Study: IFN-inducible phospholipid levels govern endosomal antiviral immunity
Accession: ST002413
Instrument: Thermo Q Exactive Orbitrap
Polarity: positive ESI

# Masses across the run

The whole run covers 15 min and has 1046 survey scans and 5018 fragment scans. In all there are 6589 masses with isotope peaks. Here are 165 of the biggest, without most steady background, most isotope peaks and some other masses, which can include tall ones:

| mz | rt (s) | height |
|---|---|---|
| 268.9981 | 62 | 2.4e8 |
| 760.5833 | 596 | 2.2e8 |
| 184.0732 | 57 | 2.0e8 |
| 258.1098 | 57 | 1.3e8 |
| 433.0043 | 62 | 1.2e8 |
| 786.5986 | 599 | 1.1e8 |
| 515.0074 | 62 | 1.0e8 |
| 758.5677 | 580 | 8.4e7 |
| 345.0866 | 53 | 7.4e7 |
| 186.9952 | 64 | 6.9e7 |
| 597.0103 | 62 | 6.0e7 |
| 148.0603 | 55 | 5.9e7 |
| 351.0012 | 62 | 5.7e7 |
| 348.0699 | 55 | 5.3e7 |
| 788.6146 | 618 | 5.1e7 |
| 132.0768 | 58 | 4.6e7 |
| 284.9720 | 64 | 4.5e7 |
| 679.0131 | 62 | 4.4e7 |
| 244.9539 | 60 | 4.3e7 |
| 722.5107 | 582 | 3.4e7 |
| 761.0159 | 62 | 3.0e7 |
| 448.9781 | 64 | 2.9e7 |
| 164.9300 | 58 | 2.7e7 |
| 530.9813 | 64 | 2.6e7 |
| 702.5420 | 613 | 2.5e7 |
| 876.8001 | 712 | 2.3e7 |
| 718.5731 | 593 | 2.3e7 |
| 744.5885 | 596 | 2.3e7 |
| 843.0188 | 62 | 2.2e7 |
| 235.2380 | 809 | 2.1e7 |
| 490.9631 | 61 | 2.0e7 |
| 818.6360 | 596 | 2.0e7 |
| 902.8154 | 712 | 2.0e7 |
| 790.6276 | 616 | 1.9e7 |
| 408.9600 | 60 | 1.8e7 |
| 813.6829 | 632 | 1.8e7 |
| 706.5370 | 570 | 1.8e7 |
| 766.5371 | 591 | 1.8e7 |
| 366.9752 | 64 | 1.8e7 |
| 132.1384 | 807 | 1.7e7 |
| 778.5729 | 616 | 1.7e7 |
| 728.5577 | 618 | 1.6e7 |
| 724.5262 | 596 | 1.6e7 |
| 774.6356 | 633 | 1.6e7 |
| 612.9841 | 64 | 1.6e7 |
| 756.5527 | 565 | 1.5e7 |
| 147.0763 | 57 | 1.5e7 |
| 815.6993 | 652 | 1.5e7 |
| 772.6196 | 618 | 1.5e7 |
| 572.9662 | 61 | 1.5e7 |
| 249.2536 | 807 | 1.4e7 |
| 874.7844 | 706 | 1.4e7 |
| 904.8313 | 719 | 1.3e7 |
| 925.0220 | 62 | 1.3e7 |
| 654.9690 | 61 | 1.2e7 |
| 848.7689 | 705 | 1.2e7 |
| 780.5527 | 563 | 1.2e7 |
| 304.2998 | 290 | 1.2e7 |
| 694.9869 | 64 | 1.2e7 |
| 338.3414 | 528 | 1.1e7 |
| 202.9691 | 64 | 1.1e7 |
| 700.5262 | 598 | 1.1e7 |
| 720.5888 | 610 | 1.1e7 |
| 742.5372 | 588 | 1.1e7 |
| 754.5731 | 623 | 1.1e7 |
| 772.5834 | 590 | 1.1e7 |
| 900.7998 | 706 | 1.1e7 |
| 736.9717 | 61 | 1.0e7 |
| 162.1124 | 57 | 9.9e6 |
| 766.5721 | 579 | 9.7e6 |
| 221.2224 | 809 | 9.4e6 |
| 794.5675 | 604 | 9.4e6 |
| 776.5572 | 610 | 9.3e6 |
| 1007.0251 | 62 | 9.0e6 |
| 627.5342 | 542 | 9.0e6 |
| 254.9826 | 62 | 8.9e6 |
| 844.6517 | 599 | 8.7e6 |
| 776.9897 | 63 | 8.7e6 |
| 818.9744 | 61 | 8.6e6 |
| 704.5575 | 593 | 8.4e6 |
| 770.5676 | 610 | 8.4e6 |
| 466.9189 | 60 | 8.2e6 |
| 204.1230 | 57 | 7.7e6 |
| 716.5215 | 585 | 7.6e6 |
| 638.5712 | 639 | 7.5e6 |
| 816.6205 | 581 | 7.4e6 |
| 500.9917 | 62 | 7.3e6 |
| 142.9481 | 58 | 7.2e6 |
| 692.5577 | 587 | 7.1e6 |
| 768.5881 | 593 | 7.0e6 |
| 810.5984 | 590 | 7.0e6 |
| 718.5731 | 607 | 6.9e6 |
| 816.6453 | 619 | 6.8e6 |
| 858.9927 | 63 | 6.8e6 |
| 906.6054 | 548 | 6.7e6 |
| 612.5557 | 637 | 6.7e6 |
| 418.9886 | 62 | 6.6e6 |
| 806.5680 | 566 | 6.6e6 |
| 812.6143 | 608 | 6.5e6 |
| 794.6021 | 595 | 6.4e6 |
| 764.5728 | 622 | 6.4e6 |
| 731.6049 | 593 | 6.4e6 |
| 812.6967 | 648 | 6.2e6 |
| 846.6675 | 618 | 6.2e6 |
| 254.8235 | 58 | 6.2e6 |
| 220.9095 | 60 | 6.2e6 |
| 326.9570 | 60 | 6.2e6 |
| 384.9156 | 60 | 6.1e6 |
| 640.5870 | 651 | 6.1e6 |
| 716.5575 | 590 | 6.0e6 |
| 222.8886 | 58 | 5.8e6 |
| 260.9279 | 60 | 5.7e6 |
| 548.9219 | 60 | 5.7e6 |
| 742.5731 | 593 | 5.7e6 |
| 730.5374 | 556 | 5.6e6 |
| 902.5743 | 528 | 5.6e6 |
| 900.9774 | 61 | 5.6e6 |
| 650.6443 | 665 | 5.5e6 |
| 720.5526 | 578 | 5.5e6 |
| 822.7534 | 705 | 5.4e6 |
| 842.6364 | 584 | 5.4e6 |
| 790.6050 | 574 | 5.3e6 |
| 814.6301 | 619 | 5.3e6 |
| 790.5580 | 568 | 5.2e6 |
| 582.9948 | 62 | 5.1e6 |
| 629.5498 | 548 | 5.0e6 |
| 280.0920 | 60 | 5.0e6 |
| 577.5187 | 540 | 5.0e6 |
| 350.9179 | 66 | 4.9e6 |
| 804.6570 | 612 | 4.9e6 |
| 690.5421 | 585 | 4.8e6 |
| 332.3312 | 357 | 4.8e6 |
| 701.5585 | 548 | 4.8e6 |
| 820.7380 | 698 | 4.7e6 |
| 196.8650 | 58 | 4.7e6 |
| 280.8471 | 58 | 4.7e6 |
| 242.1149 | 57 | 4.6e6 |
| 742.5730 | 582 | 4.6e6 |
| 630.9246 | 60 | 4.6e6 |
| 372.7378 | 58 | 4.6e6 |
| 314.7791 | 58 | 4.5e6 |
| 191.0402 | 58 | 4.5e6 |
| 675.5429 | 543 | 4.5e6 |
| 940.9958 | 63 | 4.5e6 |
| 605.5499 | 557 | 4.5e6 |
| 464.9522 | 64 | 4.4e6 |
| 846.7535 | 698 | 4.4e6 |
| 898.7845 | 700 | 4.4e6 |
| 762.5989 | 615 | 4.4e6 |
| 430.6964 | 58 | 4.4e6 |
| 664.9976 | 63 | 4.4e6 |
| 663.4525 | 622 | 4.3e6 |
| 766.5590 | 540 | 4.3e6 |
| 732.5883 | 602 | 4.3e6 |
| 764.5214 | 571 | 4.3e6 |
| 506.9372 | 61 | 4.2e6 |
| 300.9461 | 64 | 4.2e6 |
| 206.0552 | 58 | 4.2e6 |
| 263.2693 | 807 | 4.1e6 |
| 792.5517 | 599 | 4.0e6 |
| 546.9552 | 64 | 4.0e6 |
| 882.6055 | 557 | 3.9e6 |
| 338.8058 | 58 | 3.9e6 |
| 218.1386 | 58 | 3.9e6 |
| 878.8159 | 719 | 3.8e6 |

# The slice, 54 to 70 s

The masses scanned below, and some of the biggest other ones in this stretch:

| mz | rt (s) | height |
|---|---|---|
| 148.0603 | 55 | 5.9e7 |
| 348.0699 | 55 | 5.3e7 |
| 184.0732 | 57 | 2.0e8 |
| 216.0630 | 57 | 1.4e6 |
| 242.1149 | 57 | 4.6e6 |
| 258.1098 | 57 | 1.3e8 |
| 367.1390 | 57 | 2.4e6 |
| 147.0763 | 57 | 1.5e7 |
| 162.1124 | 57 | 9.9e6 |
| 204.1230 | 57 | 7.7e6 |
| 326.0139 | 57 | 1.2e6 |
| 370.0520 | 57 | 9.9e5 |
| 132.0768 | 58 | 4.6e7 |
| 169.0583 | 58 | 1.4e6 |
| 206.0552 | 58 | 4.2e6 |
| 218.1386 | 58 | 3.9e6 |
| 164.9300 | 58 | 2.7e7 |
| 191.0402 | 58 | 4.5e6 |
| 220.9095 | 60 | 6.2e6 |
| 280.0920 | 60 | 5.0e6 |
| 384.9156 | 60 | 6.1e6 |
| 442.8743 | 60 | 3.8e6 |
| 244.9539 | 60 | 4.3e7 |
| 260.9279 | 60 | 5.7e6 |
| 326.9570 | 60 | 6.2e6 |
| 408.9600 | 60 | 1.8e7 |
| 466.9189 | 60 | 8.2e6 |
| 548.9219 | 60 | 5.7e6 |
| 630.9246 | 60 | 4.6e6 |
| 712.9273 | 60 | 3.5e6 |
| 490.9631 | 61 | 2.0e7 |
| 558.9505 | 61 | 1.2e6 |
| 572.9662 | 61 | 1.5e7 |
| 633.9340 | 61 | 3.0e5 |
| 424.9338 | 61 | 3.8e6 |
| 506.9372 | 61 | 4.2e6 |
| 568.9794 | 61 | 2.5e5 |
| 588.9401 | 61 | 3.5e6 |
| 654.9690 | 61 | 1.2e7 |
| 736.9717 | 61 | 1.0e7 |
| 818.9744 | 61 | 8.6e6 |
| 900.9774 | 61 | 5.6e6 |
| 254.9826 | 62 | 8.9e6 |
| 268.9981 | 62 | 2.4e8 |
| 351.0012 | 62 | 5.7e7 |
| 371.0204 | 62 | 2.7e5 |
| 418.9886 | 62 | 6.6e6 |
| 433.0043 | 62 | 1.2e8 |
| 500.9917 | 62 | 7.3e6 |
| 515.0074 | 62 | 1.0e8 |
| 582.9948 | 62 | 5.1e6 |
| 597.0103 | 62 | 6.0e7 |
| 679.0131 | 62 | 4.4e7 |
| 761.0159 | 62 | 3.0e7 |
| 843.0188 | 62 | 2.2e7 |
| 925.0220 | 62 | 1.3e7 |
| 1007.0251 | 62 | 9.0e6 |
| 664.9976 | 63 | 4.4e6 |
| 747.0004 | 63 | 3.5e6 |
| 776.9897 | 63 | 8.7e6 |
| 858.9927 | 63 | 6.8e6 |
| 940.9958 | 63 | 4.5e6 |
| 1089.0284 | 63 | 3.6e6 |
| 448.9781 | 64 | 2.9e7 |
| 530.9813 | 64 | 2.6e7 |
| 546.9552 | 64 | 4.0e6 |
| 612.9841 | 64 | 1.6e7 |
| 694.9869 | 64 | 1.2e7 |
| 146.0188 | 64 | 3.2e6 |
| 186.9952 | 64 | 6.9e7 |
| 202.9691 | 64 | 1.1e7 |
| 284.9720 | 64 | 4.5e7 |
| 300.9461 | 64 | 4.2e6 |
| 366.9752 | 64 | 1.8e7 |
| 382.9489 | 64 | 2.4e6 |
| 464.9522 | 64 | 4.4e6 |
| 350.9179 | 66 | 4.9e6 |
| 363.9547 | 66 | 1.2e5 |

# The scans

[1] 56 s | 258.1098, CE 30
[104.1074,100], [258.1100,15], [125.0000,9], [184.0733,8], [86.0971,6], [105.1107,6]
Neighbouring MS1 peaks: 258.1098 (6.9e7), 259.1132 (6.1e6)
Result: [M]+ of Glycero-3-phosphocholine (C8H21NO6P); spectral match. [N+](C)(C)(C)CCOP(=O)(O)OCC(O)CO.
Annotated peaks: 86.0971 C5H12N+; 104.1074 C5H14NO+; 125.0000 C2H6O4P+; 184.0733 C5H15NO4P+ loss of C3H6O2; 258.1100 C8H21NO6P+ (precursor)

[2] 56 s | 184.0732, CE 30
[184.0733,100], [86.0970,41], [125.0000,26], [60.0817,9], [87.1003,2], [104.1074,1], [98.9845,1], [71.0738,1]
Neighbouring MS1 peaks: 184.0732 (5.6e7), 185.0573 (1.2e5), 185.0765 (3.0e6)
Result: Ion formula C5H15NO4P+; adduct and structure open. Possibly formed in the source. (p = 1.00).
Annotated peaks: 60.0817 C3H10N+; 86.0970 C5H12N+ loss of H3PO4; 125.0000 C2H6O4P+ loss of C3H9N; 184.0733 C5H15NO4P+ (precursor)

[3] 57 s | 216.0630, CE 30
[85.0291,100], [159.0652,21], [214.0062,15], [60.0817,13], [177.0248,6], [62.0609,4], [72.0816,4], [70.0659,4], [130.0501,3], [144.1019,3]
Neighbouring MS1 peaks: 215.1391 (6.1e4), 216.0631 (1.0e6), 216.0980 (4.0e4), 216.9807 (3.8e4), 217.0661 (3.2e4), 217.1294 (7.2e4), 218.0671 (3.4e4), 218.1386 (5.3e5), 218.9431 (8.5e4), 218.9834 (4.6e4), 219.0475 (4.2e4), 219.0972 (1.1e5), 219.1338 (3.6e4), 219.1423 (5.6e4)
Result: [M+H]+ of C5H14NO6P; best candidate, uncertain: glycerol-3-phosphoethanolamine, NCCOP(=O)(O)OCC(O)CO. The call may need more than this one scan. (p = 0.60).
Annotated peaks: 60.0817 C3H10N+; 62.0609 C2H8NO+; 85.0291 C4H5O2+
Possible structures for C5H14NO6P [M+H]+ (probability): glycerol-3-phosphoethanolamine, NCCOP(=O)(O)OCC(O)CO, p=0.60; not listed, p=0.40

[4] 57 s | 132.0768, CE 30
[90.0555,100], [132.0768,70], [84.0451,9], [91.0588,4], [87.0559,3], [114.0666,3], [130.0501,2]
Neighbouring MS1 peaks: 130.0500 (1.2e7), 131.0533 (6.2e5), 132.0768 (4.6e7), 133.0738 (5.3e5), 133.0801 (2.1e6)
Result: Ion formula C4H10N3O2+; adduct and structure open. (p = 1.00).
Annotated peaks: 90.0555 C3H8NO2+ loss of CH2N2; 132.0768 C4H10N3O2+ (precursor)

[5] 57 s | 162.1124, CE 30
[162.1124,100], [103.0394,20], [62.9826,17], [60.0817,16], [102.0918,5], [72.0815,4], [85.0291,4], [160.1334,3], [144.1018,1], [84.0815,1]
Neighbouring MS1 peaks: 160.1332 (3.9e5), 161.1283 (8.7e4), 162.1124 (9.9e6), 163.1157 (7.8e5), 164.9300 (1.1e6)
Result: Ion formula C7H16NO3+; adduct and structure open. (p = 1.00).
Annotated peaks: 60.0817 C3H10N+; 72.0815 C4H10N+ loss of C3H6O3; 84.0815 C5H10N+ loss of C2H6O3; 85.0291 C4H5O2+; 102.0918 C5H12NO+ loss of C2H4O2; 103.0394 C4H7O3+ loss of C3H9N; 144.1018 C7H14NO2+ loss of H2O; 162.1124 C7H16NO3+ (precursor)

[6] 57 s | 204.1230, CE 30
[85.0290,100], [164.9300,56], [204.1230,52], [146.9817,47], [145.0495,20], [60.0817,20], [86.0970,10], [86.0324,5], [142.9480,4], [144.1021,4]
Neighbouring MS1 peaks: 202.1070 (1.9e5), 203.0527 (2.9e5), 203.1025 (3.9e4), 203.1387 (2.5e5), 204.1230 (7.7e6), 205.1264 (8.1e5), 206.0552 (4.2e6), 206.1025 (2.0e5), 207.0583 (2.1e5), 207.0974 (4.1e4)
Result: [M]+ of C9H18NO4; best candidate, uncertain: Acetylcarnitine, CC(=O)OC(CC(=O)O)C[N+](C)(C)C. This scan alone may not settle the call. (p = 0.57).
Annotated peaks: 60.0817 C3H10N+; 85.0290 C4H5O2+; 86.0970 C5H12N+; 145.0495 C6H9O4+ loss of C3H9N; 204.1230 C9H18NO4+ (precursor)
Possible structures for C9H18NO4 [M]+ (probability): Acetylcarnitine, CC(=O)OC(CC(=O)O)C[N+](C)(C)C, p=0.57; not listed, p=0.43

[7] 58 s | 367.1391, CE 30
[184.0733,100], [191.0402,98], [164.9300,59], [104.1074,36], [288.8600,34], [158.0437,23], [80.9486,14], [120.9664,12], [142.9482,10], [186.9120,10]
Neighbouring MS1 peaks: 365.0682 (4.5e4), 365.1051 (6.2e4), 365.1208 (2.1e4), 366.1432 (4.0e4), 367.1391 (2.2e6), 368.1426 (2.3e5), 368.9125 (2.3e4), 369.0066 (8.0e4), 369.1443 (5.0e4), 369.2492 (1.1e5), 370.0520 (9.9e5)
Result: Ion formula C10H29N2O8P2+; adduct and structure open. This ion alone may not settle the call. (p = 0.91).
Annotated peaks: 104.1074 C5H14NO+; 184.0733 C5H15NO4P+

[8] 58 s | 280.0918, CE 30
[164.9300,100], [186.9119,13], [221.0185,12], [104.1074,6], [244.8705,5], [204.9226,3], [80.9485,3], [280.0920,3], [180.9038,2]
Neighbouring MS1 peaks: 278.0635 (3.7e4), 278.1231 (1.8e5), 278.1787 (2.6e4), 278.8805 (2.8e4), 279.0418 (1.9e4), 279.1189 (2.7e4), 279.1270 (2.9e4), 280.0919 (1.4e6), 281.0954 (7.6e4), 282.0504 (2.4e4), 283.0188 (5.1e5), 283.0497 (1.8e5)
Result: Ion formula C8H20NNaO6P+; adduct and structure open. Much of the strong signal is not assigned to this ion.

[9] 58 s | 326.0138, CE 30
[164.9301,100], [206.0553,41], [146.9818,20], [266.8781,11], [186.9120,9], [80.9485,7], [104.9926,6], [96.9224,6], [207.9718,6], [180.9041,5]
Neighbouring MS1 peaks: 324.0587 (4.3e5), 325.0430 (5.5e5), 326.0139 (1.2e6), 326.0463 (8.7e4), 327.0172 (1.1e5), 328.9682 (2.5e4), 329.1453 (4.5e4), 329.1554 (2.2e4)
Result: Reads as inorganic or metal-containing ion. (p = 0.65)

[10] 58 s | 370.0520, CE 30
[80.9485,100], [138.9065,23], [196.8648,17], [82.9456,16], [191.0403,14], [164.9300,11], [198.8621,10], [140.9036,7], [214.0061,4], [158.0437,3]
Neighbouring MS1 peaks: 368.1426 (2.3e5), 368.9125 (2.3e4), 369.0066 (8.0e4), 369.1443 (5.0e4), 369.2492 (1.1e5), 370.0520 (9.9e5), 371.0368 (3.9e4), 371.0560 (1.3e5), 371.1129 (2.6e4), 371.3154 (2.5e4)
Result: Reads as inorganic or metal-containing ion. (p = 0.80)

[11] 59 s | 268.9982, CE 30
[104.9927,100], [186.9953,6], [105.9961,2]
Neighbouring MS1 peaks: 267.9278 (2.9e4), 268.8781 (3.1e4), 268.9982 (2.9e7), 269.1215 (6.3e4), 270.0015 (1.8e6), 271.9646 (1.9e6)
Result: Probably not a sample metabolite as such: salt cluster ion, C6H9O6Na4+. (p = 0.97)

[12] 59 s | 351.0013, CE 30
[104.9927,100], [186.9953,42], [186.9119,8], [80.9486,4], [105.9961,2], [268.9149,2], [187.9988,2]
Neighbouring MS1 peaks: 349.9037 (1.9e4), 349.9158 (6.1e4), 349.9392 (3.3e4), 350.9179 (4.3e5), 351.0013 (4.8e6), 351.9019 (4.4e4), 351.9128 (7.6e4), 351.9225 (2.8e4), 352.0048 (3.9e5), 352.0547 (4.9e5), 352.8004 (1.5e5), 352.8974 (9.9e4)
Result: Probably not a sample metabolite as such: salt cluster ion, C8H12O8Na5+. (p = 0.97)

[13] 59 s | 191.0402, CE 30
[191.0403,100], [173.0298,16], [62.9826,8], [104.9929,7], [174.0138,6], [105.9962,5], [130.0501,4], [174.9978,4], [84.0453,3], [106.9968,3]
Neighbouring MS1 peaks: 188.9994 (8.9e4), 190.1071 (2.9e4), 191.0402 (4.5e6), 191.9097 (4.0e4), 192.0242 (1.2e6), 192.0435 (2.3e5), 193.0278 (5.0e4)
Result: Losses from the precursor: NH3 to 174.0138, H2O to 173.0298.

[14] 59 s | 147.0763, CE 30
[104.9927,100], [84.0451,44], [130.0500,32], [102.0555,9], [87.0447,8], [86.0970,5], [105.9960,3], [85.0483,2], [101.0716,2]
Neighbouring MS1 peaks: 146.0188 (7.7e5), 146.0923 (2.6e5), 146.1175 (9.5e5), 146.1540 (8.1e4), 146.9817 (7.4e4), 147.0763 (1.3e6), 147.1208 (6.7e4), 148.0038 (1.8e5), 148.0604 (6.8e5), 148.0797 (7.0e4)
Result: [M+H]+ of C5H10N2O3, probably Glutamine, NC(=O)CCC(N)C(=O)O. Much of the strong signal is not assigned to this ion.

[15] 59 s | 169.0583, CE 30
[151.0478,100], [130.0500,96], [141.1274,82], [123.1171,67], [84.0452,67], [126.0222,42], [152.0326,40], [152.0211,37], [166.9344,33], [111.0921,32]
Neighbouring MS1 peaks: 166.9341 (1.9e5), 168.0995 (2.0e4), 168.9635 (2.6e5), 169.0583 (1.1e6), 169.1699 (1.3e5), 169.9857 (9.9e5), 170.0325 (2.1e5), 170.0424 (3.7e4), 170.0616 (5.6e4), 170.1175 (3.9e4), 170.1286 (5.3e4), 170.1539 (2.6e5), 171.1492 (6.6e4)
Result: Comes out with scan 14, and the two masses fit one molecule, C5H10N2O3, as [M+H]+ there and [M+Na]+ here. So this ion is probably C5H10N2NaO3+.

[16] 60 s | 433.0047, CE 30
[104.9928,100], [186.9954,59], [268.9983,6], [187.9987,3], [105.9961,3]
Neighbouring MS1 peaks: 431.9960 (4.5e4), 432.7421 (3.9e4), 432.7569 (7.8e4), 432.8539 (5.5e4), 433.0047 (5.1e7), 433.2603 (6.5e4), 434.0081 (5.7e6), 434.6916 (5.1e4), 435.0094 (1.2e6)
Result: Probably not a sample metabolite as such: salt cluster ion, C10H15O10Na6+. (p = 0.87)

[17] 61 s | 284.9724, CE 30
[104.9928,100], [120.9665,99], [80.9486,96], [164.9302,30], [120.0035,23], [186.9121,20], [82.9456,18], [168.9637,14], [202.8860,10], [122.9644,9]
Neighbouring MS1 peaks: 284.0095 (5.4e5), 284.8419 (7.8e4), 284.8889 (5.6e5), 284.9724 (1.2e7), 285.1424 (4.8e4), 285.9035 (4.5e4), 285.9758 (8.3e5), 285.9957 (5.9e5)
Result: Reads as inorganic or metal-containing ion. (p = 0.80)

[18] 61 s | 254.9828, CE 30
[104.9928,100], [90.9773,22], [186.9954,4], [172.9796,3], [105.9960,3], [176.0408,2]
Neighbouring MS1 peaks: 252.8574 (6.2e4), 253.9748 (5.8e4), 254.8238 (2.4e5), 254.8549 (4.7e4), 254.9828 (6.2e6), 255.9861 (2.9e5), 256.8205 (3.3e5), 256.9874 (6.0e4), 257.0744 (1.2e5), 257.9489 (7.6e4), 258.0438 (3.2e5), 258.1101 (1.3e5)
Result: Probably not a sample metabolite as such: salt cluster ion, C5H7O6Na4+. (p = 0.97)

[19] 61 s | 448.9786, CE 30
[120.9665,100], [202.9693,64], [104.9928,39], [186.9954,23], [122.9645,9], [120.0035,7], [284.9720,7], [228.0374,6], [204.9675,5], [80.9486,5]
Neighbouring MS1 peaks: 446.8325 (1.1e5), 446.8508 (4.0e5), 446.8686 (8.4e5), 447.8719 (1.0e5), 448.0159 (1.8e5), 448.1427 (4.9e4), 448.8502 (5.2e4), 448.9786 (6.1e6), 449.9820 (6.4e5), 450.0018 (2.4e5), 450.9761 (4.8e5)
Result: Reads as inorganic or metal-containing ion. (p = 0.80)

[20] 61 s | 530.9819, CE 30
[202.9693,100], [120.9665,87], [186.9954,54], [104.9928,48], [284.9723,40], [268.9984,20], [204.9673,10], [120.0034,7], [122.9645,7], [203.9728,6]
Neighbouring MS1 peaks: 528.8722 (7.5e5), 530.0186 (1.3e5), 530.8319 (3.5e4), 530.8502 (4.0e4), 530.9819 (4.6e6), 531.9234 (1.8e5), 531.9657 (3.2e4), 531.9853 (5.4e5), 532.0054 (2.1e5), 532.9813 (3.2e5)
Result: Reads as inorganic or metal-containing ion. (p = 0.80)

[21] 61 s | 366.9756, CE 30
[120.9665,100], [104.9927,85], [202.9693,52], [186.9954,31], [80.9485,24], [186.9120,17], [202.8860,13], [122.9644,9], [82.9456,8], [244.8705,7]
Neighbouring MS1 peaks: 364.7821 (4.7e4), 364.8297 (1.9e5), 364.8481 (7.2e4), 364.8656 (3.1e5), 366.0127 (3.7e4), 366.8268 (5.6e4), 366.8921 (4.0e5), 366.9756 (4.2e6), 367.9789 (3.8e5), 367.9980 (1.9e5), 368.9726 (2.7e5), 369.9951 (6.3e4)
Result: Probably not a sample metabolite as such: salt cluster ion, C6H12O10PNa4+. (p = 0.93)

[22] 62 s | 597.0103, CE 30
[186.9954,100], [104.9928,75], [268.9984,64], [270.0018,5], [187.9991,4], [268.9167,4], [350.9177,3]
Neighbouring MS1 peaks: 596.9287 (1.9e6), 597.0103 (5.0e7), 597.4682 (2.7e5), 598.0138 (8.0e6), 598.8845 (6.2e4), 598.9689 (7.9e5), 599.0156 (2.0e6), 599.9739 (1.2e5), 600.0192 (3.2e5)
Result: Probably not a sample metabolite as such: salt cluster ion, C14H21O14Na8+. (p = 0.92)

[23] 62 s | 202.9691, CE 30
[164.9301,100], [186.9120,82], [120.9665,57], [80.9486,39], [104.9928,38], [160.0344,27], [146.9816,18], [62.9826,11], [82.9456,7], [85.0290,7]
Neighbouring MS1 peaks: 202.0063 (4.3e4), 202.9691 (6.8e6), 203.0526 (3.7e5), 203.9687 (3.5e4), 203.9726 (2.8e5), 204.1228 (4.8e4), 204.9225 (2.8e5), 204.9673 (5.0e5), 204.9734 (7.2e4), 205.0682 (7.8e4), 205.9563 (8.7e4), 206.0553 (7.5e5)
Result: Reads as inorganic or metal-containing ion. (p = 0.80)

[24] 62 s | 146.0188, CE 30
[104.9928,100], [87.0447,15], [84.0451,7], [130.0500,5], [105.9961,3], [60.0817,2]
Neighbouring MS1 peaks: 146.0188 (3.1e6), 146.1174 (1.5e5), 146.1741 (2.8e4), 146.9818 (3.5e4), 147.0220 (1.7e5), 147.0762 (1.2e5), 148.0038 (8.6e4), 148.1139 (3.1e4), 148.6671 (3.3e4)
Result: Probably not a sample metabolite as such: salt cluster ion, C4H6NO2Na2+. (p = 0.97)

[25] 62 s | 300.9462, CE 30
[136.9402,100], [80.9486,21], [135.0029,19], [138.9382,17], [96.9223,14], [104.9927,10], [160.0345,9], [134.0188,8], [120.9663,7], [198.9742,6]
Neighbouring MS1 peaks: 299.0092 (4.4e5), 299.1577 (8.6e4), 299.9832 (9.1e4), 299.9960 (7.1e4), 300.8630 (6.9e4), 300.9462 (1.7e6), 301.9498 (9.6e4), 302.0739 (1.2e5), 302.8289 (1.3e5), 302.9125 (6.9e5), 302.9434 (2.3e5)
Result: Reads as inorganic or metal-containing ion. (p = 0.80)

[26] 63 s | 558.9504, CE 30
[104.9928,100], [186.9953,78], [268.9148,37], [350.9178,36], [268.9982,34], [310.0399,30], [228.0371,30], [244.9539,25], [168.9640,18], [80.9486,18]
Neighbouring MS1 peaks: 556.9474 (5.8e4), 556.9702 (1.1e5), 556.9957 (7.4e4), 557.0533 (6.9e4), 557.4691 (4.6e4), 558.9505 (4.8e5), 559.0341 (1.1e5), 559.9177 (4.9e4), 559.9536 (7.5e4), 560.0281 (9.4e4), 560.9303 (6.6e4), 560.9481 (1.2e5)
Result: Reads as inorganic or metal-containing ion. (p = 0.80)

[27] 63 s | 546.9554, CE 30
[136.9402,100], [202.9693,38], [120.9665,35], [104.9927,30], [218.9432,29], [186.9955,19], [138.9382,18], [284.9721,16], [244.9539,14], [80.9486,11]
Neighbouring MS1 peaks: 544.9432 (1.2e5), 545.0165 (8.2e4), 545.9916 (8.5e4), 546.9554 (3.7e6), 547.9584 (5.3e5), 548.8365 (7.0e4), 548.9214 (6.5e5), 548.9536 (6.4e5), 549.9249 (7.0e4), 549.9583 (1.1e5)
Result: Reads as inorganic or metal-containing ion. (p = 0.80)

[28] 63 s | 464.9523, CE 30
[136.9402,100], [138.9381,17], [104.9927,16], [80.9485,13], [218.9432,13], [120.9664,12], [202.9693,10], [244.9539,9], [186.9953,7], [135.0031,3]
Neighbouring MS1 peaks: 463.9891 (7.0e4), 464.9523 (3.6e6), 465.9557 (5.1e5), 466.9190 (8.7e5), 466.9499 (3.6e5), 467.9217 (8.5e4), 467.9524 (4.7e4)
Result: Reads as inorganic or metal-containing ion. (p = 0.80)

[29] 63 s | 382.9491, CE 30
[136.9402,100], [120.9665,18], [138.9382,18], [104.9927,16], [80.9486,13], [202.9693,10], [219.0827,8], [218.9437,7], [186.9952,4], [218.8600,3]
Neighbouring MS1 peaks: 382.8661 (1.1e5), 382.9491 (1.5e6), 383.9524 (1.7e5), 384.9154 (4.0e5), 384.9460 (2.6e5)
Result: Reads as inorganic or metal-containing ion. (p = 0.80)

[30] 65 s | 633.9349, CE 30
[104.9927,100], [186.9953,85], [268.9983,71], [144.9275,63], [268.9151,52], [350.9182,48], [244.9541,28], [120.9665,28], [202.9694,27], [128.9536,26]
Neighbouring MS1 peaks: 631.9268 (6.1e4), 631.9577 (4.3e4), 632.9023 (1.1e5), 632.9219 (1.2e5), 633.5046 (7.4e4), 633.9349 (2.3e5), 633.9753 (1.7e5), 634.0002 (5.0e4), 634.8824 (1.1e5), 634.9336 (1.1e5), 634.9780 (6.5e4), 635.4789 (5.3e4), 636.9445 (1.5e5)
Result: Reads as inorganic or metal-containing ion. (p = 0.65) The spectrum may be mixed.

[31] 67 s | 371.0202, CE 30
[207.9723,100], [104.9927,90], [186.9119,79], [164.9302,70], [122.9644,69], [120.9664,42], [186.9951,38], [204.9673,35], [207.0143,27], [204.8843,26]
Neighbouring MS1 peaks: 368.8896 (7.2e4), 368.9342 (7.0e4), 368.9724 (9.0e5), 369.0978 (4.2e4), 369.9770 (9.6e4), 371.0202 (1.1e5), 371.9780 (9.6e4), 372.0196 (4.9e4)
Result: Reads as inorganic or metal-containing ion. (p = 0.65)

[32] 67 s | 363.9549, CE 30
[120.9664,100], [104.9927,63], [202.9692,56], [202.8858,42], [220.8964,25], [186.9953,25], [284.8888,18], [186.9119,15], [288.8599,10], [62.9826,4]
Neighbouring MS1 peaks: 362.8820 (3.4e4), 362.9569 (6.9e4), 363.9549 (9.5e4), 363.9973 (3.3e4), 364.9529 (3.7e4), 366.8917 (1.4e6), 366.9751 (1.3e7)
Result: Reads as inorganic or metal-containing ion. (p = 0.80)

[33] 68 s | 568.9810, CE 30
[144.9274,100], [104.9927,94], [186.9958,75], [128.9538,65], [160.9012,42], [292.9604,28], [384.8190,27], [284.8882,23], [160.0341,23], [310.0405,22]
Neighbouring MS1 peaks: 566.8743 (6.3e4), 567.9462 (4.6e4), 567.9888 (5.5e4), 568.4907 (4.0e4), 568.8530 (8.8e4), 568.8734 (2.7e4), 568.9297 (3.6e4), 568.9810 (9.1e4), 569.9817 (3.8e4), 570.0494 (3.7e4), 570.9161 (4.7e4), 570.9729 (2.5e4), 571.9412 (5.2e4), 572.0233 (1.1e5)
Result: Reads as inorganic or metal-containing ion. (p = 0.65) The spectrum may be mixed.

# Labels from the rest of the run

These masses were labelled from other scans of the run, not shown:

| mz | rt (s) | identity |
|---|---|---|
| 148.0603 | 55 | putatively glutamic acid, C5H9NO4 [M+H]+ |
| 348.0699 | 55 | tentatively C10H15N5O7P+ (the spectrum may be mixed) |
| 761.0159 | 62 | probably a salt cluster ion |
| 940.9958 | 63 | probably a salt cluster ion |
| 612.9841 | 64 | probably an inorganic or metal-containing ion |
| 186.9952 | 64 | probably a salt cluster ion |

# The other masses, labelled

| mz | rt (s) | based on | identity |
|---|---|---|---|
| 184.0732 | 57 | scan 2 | C5H15NO4P+ |
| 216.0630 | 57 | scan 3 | tentatively glycerol-3-phosphoethanolamine, C5H14NO6P [M+H]+ |
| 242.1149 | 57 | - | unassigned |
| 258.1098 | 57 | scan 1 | putatively Glycero-3-phosphocholine, C8H21NO6P [M]+ |
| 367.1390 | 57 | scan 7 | probably C10H29N2O8P2+ |
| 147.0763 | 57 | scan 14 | likely Glutamine, C5H10N2O3 [M+H]+ (the spectrum may be mixed) |
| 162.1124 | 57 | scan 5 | C7H16NO3+ |
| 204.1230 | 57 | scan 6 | tentatively Acetylcarnitine, C9H18NO4 [M]+ |
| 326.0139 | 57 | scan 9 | probably an inorganic or metal-containing ion |
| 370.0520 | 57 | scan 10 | probably an inorganic or metal-containing ion |
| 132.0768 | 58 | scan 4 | C4H10N3O2+ |
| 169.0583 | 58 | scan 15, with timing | probably [M+Na]+ of the molecule that gives 147.0763 (likely Glutamine) |
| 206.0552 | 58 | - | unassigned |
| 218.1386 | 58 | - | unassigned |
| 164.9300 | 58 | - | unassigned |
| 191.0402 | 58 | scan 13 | unassigned |
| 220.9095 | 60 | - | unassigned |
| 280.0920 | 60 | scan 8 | probably C8H20NNaO6P+ (the spectrum may be mixed) |
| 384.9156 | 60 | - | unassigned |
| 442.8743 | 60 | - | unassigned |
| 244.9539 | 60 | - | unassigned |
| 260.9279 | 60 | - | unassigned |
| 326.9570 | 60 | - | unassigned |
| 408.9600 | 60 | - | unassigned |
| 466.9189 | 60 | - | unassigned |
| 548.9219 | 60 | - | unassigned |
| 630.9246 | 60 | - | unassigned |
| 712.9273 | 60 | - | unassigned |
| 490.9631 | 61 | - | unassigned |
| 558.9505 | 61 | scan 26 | probably an inorganic or metal-containing ion |
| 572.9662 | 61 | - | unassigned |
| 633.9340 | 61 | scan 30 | probably an inorganic or metal-containing ion |
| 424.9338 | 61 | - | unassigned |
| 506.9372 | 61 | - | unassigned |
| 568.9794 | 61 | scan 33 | probably an inorganic or metal-containing ion |
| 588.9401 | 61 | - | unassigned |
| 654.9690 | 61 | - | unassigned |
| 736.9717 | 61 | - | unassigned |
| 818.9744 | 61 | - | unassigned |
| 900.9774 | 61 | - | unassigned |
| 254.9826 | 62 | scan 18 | probably a salt cluster ion |
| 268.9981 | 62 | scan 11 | probably a salt cluster ion |
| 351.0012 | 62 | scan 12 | probably a salt cluster ion |
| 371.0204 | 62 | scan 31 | probably an inorganic or metal-containing ion |
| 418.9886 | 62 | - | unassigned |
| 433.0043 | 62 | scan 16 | probably a salt cluster ion |
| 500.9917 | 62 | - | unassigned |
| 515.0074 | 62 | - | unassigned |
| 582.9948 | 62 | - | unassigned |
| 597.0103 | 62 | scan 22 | probably a salt cluster ion |
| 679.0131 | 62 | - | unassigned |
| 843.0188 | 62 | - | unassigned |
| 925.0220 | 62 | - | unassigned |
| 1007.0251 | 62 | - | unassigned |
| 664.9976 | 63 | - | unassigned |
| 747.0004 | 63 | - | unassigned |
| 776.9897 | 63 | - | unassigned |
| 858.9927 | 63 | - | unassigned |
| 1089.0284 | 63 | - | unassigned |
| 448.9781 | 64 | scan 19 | probably an inorganic or metal-containing ion |
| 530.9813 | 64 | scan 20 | probably an inorganic or metal-containing ion |
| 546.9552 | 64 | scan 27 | probably an inorganic or metal-containing ion |
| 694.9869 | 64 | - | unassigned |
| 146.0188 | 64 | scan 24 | probably a salt cluster ion |
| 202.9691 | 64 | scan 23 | probably an inorganic or metal-containing ion |
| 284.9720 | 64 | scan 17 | probably an inorganic or metal-containing ion |
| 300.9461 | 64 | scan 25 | probably an inorganic or metal-containing ion |
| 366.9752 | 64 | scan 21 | probably a salt cluster ion |
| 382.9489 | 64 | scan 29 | probably an inorganic or metal-containing ion |
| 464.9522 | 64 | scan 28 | probably an inorganic or metal-containing ion |
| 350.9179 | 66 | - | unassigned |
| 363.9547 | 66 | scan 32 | probably an inorganic or metal-containing ion |

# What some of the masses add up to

- At 57 s, 2 masses probably come from one molecule, likely Glutamine (C5H10N2O3): 147.0763 [M+H]+ and 169.0583 [M+Na]+.